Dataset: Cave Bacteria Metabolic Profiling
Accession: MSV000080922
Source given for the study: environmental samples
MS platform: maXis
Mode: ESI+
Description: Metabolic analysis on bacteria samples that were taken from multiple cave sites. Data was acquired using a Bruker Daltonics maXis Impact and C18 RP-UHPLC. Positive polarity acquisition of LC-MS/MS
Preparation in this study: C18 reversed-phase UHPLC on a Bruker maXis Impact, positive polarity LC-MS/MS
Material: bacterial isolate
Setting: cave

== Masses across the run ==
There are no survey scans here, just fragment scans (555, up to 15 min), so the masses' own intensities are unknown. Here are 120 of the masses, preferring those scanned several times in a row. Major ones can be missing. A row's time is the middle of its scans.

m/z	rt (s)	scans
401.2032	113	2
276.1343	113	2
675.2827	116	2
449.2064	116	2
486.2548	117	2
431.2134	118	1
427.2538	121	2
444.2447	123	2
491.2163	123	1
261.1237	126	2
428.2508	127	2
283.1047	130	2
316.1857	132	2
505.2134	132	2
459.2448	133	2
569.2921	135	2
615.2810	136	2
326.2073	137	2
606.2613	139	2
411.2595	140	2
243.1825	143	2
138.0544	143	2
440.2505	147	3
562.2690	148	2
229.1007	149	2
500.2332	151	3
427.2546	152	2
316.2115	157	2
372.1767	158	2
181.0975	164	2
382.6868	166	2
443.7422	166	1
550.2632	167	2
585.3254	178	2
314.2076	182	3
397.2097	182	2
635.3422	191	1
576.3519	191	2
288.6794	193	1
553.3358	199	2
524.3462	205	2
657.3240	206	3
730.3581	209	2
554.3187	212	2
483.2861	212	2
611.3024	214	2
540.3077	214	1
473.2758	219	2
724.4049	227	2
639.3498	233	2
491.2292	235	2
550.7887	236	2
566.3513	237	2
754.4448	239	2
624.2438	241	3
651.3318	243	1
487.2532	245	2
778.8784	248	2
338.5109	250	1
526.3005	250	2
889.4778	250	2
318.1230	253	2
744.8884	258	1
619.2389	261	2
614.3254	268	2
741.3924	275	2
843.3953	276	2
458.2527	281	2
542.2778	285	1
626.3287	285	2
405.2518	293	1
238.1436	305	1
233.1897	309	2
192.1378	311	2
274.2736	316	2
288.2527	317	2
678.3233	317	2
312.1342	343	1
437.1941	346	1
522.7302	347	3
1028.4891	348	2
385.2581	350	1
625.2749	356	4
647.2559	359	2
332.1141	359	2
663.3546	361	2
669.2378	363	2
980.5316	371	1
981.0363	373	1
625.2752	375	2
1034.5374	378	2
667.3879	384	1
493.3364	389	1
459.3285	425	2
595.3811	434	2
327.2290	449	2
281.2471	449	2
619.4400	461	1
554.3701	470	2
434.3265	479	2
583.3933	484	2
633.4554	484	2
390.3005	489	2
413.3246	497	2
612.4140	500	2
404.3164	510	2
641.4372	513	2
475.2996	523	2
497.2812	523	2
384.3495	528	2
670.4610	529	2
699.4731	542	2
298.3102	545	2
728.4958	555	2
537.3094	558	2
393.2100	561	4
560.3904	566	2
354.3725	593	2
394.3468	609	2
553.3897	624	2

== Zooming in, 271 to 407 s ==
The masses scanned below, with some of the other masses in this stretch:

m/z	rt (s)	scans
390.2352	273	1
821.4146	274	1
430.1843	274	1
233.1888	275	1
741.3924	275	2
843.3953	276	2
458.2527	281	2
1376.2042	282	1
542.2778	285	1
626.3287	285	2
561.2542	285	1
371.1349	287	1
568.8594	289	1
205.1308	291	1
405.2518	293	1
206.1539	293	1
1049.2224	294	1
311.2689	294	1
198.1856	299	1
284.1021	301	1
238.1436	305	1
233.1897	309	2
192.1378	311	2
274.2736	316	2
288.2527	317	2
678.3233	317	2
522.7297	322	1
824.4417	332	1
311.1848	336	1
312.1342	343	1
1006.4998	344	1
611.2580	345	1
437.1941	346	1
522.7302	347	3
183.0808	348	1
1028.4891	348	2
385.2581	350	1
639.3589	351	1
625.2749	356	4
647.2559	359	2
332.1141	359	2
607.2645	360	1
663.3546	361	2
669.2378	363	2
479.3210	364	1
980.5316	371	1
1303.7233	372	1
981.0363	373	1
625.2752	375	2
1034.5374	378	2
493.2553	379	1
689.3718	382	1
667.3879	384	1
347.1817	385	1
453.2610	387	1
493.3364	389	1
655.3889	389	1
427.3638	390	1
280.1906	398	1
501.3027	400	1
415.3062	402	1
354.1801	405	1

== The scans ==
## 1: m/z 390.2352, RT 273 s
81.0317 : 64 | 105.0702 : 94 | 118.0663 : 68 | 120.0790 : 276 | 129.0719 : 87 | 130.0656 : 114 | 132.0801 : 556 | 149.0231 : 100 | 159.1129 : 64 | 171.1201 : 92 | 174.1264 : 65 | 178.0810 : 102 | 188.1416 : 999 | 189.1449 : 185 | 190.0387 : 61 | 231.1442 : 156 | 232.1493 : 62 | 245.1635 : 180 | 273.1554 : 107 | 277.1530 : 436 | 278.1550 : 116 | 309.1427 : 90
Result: Ion formula probably C21H32N3O4+. Estimated probability 0.78.
Annotated peaks:
  277.1530: C15H21N2O3+
  245.1635: C15H21N2O+
  178.0810: C5H12N3O4+
  174.1264: C12H16N+
  159.1129: C7H15N2O2+
  149.0231: C8H5O3+
  132.0801: C9H10N+
  130.0656: C9H8N+
  118.0663: C8H8N+
  105.0702: C8H9+

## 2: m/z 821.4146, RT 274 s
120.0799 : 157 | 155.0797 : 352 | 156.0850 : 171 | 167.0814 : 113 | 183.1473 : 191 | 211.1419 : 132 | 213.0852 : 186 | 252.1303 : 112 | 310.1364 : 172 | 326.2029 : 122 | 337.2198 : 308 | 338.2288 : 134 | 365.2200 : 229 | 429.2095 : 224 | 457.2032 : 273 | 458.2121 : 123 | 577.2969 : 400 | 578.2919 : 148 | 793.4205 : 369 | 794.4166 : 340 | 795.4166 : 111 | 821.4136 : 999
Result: Likely formula C41H56N8O10 ([M+H]+, ion C41H57N8O10+). Estimated probability 0.74.
Annotated peaks:
  821.4136: C41H57N8O10+ (precursor)
  794.4166: C40H56N7O10+ (HCN lost)
  793.4205: C40H57N8O9+ (CO lost)
  326.2029: C11H28N5O6+
  252.1303: C7H18N5O5+
  167.0814: C8H11N2O2+
  120.0799: C8H10N+

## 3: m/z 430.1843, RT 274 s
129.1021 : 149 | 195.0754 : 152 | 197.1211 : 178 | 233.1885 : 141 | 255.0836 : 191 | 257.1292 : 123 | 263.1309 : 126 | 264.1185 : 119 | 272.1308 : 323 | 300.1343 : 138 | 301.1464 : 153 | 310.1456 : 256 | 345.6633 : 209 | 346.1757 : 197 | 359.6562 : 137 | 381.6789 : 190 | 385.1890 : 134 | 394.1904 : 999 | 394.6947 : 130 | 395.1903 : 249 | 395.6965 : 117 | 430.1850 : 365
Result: Unknown.

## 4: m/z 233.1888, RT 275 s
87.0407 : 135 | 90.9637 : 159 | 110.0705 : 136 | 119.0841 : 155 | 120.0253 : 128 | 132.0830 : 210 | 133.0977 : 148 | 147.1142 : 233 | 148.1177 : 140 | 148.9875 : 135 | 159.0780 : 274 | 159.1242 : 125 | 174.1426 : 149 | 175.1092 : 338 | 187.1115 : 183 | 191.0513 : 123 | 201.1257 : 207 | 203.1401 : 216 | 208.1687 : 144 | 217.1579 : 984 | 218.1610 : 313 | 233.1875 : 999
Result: Ion formula probably C16H25O+. This scan alone may not settle the call. Some main peaks are unassigned, so the spectrum may be mixed.

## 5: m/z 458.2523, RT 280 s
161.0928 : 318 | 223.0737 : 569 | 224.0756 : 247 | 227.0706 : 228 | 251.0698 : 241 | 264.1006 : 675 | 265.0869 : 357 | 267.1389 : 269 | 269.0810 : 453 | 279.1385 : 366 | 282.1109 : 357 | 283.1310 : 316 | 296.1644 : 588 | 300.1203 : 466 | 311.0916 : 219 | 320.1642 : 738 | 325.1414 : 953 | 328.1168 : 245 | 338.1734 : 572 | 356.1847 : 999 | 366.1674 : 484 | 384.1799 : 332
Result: Likely formula C26H35NO6 ([M+H]+, ion C26H36NO6+). Estimated probability 0.90.
Annotated peaks:
  384.1799: C22H26NO5+ (C4H10O lost)
  356.1847: C21H26NO4+
  338.1734: C21H24NO3+
  328.1168: C18H18NO5+
  325.1414: C20H21O4+
  300.1203: C17H18NO4+
  296.1644: C19H22NO2+
  283.1310: C18H19O3+
  282.1109: C17H16NO3+
  279.1385: C19H19O2+
  269.0810: C16H13O4+
  267.1389: C18H19O2+
  251.0698: C16H11O3+
  227.0706: C14H11O3+
  223.0737: C15H11O2+

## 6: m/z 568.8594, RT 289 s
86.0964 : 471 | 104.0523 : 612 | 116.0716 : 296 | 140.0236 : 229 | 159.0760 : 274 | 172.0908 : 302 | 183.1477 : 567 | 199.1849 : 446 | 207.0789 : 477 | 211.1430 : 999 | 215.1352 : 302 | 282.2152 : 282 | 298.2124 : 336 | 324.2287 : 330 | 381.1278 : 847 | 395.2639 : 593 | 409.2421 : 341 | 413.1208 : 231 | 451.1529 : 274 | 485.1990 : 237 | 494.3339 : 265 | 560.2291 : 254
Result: Small ions: 116.0716 C5H10NO2+, 86.0964 C5H12N+.

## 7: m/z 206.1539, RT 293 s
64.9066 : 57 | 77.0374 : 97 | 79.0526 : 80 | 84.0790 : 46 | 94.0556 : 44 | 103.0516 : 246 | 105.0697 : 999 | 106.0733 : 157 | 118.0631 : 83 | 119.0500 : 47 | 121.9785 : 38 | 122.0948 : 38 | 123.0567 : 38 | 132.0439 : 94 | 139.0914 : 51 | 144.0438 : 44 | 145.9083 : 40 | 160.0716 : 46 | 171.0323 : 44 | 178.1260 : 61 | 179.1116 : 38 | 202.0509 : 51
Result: The ion is C13H20NO+. This scan alone may not settle the call. Estimated probability 0.98.
Annotated peaks:
  119.0500: C8H7O+ (C5H13N lost)
  105.0697: C8H9+
  84.0790: C5H10N+
  79.0526: C6H7+
  77.0374: C6H5+

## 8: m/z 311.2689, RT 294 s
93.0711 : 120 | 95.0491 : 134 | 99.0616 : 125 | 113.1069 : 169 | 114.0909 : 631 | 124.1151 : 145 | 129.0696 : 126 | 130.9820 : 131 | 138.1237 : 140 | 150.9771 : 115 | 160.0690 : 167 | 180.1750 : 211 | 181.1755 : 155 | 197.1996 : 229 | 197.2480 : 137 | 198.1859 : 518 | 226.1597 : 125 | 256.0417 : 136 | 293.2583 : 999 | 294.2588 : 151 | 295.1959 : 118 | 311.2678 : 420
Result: Ion formula probably C18H35N2O2+. This scan alone may not settle the call. Estimated probability 0.72.
Annotated peaks:
  311.2678: C18H35N2O2+ (precursor)
  293.2583: C18H33N2O+ (H2O lost)
  198.1859: C12H24NO+
  197.1996: C12H25N2+
  180.1750: C12H22N+
  129.0696: C10H9+
  114.0909: C6H12NO+
  113.1069: C6H13N2+
  95.0491: C6H7O+
  93.0711: C7H9+

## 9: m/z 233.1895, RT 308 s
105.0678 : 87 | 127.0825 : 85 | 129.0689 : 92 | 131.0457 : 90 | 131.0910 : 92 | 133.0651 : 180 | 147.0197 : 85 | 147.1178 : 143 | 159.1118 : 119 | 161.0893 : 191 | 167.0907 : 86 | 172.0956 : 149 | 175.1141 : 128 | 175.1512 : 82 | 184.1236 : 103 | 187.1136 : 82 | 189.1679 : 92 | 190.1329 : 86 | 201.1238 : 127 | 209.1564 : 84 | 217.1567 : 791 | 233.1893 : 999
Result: Ion formula probably C16H25O+.

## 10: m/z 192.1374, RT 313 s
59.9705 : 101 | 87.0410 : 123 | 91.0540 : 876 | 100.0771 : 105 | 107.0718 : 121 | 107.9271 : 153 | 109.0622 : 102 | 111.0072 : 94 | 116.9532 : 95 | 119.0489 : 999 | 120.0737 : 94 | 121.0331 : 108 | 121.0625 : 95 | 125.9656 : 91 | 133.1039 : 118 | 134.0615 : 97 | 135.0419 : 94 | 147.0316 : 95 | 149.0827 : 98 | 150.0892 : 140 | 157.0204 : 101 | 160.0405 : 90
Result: [M+H]+ of C12H17NO; best candidate, uncertain: DEET, CCN(CC)C(=O)c1cccc(C)c1. Estimated probability 0.57.
Annotated peaks:
  134.0615: C8H8NO+ (C4H10 lost)
  119.0489: C8H7O+ (C4H11N lost)
  100.0771: C5H10NO+ (C7H8 lost)
  91.0540: C7H7+
Ranked candidates for C12H17NO [M+H]+:
  DEET, CCN(CC)C(=O)c1cccc(C)c1: 0.57
  not listed: 0.43

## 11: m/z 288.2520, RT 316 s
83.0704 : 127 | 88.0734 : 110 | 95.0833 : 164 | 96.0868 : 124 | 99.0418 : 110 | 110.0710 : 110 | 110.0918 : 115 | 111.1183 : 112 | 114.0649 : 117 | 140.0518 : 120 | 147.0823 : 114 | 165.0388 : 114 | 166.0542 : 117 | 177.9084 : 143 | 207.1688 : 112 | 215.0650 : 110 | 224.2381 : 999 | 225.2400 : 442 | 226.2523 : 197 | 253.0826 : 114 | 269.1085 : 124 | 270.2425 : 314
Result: Ion formula probably C16H34NO3+. Some main peaks are unassigned, so the spectrum may be mixed.

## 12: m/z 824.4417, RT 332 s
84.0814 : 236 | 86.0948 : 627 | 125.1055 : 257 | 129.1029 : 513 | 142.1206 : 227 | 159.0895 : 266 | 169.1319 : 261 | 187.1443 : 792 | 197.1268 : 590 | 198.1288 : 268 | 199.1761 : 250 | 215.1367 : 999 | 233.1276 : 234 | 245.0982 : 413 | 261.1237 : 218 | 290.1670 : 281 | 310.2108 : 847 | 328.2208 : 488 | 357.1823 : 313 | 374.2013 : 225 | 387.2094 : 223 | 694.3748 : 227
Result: Small ions: 86.0948 C5H12N+, 84.0814 C5H10N+.

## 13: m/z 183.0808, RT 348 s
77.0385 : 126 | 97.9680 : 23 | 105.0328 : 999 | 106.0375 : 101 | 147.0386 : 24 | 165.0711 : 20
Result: [M+H]+ of C13H10O, probably Benzophenone, O=C(c1ccccc1)c1ccccc1. Estimated probability 0.85.
Annotated peaks:
  105.0328: C7H5O+ benzoyl
  77.0385: C6H5+ phenyl
Ranked candidates for C13H10O [M+H]+:
  Benzophenone, O=C(c1ccccc1)c1ccccc1: 0.85
  not listed: 0.15

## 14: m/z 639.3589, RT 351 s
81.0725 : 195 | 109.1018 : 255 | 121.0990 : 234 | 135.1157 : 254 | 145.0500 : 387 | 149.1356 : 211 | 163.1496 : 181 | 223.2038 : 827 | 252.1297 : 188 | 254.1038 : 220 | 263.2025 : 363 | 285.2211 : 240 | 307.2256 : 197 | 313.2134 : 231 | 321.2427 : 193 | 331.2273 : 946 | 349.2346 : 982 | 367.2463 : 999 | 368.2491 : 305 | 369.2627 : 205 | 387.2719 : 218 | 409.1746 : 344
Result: Small ions: 163.1496 C12H19+, 109.1018 C8H13+.

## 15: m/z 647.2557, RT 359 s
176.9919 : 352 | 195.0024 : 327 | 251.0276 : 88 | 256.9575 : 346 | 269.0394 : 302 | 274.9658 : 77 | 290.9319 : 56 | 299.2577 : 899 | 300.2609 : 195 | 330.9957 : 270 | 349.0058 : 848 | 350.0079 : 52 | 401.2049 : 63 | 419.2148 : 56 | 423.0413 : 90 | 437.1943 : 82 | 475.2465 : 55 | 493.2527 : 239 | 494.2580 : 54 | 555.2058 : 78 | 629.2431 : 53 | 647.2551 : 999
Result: Likely formula C24H50O14P2 ([M+Na]+, ion C24H50NaO14P2+). Estimated probability 0.78.
Annotated peaks:
  647.2551: C24H50NaO14P2+ (precursor)
  629.2431: C24H48NaO13P2+ (H2O lost)
  299.2577: C18H35O3+
  290.9319: C4H5O11P2+
  195.0024: C3H9NaO6P+
  176.9919: C3H7NaO5P+
Ranked candidates for C24H50O14P2 [M+Na]+:
  CCC(C)CCCCCCCCCCC(=O)OCC(O)COP(=O)(O)OCC(O)COP(=O)(O)OCC(O)CO (in silico): 0.07
  CCCCCCCCCCCCCCC(=O)OCC(O)COP(=O)(O)OCC(O)COP(=O)(O)OCC(O)CO (in silico): 0.03
  not listed: 0.90

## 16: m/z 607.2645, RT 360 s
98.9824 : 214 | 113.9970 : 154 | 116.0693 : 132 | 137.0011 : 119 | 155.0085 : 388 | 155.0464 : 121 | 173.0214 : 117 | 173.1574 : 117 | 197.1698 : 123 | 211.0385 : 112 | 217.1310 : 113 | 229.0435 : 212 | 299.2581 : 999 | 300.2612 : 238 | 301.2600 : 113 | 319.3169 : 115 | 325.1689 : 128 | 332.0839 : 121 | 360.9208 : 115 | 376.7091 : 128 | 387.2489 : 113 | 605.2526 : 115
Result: Ion formula probably C24H49O13P2+. This scan alone may not settle the call.

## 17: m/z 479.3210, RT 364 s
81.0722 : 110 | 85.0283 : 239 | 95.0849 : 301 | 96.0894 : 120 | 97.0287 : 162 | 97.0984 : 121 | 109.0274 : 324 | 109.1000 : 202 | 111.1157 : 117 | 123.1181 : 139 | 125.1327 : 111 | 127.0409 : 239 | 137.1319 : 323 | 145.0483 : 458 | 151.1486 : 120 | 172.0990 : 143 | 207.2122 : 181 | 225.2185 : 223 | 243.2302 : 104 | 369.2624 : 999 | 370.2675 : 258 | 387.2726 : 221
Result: Likely formula C24H46O9 ([M+H]+, ion C24H47O9+). Estimated probability 0.77.
Annotated peaks:
  387.2726: C21H39O6+ (C3H8O3 lost)
  369.2624: C21H37O5+
  243.2302: C15H31O2+
  207.2122: C15H27+
  151.1486: C11H19+
  145.0483: C6H9O4+
  137.1319: C10H17+
  127.0409: C6H7O3+
  125.1327: C9H17+
  123.1181: C9H15+
  111.1157: C8H15+
  109.1000: C8H13+
  109.0274: C6H5O2+
  97.0287: C5H5O2+
  95.0849: C7H11+
  85.0283: C4H5O2+

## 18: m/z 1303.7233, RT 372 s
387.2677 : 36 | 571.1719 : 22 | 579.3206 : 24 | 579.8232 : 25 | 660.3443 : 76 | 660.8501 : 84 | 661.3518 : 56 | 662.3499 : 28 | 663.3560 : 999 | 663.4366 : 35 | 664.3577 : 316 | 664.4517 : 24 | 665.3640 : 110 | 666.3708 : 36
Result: Ion formula probably C60H112NaO28+. Another ion of the same compound would help confirm this. Some main peaks are unassigned, so the spectrum may be mixed.

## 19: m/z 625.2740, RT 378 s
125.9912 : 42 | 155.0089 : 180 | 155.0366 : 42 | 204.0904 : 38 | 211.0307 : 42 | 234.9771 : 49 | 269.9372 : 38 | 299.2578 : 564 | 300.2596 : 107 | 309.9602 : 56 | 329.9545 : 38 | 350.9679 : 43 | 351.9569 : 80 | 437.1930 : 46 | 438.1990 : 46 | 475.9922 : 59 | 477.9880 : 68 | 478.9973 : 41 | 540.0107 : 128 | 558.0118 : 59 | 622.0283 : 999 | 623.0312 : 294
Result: Likely formula C24H50O14P2 ([M+H]+, ion C24H51O14P2+). Some main peaks are unassigned, so the spectrum may be mixed.

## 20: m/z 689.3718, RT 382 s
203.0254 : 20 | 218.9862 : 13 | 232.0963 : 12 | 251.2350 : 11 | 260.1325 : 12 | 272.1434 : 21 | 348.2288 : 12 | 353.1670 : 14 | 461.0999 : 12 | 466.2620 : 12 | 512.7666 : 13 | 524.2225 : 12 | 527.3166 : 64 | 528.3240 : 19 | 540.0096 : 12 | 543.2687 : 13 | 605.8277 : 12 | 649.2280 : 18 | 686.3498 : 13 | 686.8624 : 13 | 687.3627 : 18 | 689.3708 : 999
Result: Neutral losses: C6H10O5 to 527.3166.

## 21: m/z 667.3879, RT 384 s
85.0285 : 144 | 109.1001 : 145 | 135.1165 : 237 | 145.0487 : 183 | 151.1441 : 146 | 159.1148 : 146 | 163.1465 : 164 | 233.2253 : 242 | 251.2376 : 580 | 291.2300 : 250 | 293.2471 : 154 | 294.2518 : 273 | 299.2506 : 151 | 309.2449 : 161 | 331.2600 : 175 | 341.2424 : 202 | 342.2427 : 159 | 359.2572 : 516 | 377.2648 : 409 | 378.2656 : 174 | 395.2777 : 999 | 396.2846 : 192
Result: No annotation.

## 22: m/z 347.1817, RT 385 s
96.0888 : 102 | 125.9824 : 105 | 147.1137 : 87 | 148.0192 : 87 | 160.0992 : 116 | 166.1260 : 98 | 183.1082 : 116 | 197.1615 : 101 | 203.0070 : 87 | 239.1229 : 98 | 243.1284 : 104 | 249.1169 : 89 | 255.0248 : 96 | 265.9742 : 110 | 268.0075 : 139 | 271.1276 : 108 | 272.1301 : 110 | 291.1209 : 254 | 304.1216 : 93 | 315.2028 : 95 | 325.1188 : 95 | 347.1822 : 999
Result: Ion formula probably C18H28NaO5+. Another ion of the same compound would help confirm this.

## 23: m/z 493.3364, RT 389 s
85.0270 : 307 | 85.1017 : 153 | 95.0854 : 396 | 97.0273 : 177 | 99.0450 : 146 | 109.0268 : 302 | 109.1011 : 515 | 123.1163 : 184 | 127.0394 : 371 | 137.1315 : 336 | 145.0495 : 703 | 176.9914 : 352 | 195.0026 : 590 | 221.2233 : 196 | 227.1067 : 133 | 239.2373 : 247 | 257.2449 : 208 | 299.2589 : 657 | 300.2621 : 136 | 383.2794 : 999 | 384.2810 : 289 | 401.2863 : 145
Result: Likely formula C25H48O9 ([M+H]+, ion C25H49O9+). This scan alone may not settle the call. Estimated probability 0.90.
Annotated peaks:
  401.2863: C22H41O6+ (C3H8O3 lost)
  383.2794: C22H39O5+
  299.2589: C18H35O3+
  257.2449: C16H33O2+
  239.2373: C16H31O+
  227.1067: C15H15O2+
  145.0495: C6H9O4+
  137.1315: C10H17+
  127.0394: C6H7O3+
  123.1163: C9H15+
  109.1011: C8H13+
  109.0268: C6H5O2+
  99.0450: C5H7O2+
  97.0273: C5H5O2+
  95.0854: C7H11+
  85.1017: C6H13+
  85.0270: C4H5O2+

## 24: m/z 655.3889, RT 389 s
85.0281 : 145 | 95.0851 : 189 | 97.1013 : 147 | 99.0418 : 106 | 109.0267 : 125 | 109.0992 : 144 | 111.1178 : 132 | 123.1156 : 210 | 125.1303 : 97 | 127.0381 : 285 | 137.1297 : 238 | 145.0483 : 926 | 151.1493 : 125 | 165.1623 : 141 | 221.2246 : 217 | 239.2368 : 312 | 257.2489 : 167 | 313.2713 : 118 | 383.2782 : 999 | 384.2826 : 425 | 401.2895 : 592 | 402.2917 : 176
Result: Ion formula probably C31H59O14+.
Annotated peaks:
  401.2895: C22H41O6+
  383.2782: C22H39O5+
  313.2713: C19H37O3+
  257.2489: C16H33O2+
  239.2368: C16H31O+
  221.2246: C16H29+
  165.1623: C12H21+
  151.1493: C11H19+
  145.0483: C6H9O4+
  127.0381: C6H7O3+
  123.1156: C9H15+
  111.1178: C8H15+
  109.0267: C6H5O2+
  97.1013: C7H13+
  95.0851: C7H11+
  85.0281: C4H5O2+

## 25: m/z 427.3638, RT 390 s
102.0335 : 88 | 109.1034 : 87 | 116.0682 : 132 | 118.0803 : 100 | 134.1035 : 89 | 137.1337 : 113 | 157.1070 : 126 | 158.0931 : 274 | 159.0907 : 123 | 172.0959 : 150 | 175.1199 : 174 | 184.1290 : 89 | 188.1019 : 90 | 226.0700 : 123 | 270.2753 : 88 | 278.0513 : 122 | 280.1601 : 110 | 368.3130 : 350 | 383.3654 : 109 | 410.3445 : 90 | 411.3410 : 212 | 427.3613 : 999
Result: Ion formula probably C23H47N4O3+. Estimated probability 0.60.
Annotated peaks:
  427.3613: C23H47N4O3+ (precursor)
  368.3130: C22H42NO3+ (CH5N3 lost)
  188.1019: C7H14N3O3+
  175.1199: C6H15N4O2+
  172.0959: C8H14NO3+
  159.0907: C10H11N2+
  158.0931: C6H12N3O2+
  157.1070: C6H13N4O+
  137.1337: C10H17+
  102.0335: C7H4N+

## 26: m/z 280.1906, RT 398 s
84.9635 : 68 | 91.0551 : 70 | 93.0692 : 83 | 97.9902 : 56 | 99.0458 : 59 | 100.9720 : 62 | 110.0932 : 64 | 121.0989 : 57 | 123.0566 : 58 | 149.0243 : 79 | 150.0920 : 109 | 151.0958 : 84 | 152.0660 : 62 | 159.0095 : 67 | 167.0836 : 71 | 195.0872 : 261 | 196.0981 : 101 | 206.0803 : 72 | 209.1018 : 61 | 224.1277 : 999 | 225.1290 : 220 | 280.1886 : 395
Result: Likely formula C16H25NO3 ([M+H]+, ion C16H26NO3+). Estimated probability 0.74.
Annotated peaks:
  280.1886: C16H26NO3+ (precursor)
  224.1277: C12H18NO3+ (C4H8 lost)
  196.0981: C10H14NO3+ (C6H12 lost)
  150.0920: C9H12NO+
  149.0243: C8H5O3+
  99.0458: C5H7O2+
  93.0692: C7H9+
  91.0551: C7H7+

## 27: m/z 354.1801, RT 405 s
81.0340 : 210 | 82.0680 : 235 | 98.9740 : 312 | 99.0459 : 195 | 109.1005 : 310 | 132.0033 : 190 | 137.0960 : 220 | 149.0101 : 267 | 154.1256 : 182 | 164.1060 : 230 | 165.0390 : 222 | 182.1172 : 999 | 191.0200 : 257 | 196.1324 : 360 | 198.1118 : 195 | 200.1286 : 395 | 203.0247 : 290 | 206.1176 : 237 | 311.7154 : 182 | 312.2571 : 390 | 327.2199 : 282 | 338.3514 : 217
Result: Small ions: 99.0459 C5H7O2+.

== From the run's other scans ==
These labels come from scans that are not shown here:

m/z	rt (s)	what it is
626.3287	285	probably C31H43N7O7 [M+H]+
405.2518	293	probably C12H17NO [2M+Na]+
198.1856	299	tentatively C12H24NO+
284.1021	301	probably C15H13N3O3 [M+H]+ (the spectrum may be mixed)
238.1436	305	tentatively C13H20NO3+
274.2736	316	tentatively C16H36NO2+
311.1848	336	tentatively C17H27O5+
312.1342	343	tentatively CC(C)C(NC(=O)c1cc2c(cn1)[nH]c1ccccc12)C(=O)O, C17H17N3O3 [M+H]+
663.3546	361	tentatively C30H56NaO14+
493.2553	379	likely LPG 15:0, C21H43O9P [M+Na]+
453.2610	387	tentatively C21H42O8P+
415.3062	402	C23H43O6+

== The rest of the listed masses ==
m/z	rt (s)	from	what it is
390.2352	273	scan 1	tentatively C21H32N3O4+
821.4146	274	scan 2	probably C41H56N8O10 [M+H]+
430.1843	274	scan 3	unlabelled
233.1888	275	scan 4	tentatively C16H25O+ (the spectrum may be mixed)
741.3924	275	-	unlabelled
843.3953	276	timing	probably [M+Na]+ of the molecule that gives 821.4146 (C41H56N8O10)
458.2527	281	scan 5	probably C26H35NO6 [M+H]+
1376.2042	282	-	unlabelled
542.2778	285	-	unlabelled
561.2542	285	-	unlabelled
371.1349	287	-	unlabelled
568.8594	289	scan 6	unlabelled
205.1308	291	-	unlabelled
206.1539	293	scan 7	probably C13H20NO+
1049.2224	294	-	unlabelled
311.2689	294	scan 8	tentatively C18H35N2O2+
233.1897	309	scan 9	tentatively C16H25O+
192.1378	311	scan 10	tentatively DEET, C12H17NO [M+H]+
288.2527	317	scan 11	tentatively C16H34NO3+ (the spectrum may be mixed)
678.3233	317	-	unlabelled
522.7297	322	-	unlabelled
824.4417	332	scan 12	unlabelled
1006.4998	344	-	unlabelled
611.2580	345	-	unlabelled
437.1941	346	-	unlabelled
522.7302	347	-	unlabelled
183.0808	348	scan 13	likely Benzophenone, C13H10O [M+H]+, usually a lab contaminant
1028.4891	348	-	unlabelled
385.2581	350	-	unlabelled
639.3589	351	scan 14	unlabelled
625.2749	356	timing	probably [M+H]+ of the molecule that gives 647.2559 (C24H50O14P2)
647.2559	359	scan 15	probably C24H50O14P2 [M+Na]+
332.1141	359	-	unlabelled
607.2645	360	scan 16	tentatively C24H49O13P2+
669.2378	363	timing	probably [M+2Na-H]+ of the molecule that gives 647.2559 (C24H50O14P2)
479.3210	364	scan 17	probably C24H46O9 [M+H]+
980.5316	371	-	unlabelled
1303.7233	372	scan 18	tentatively C60H112NaO28+ (the spectrum may be mixed)
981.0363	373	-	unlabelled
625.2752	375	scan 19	probably C24H50O14P2 [M+H]+ (the spectrum may be mixed)
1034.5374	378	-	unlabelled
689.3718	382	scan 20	unlabelled
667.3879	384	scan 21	unlabelled
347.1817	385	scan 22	tentatively C18H28NaO5+
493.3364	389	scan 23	probably C25H48O9 [M+H]+
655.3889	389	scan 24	tentatively C31H59O14+
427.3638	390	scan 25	tentatively C23H47N4O3+
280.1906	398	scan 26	probably C16H25NO3 [M+H]+
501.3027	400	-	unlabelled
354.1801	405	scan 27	unlabelled

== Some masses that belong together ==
- At 274 s, 2 masses probably come from one molecule, C41H56N8O10: 821.4146 [M+H]+ and 843.3953 [M+Na]+.
- At 359 s, 3 masses probably come from one molecule, C24H50O14P2: 647.2559 [M+Na]+, 625.2749 [M+H]+ and 669.2378 [M+2Na-H]+.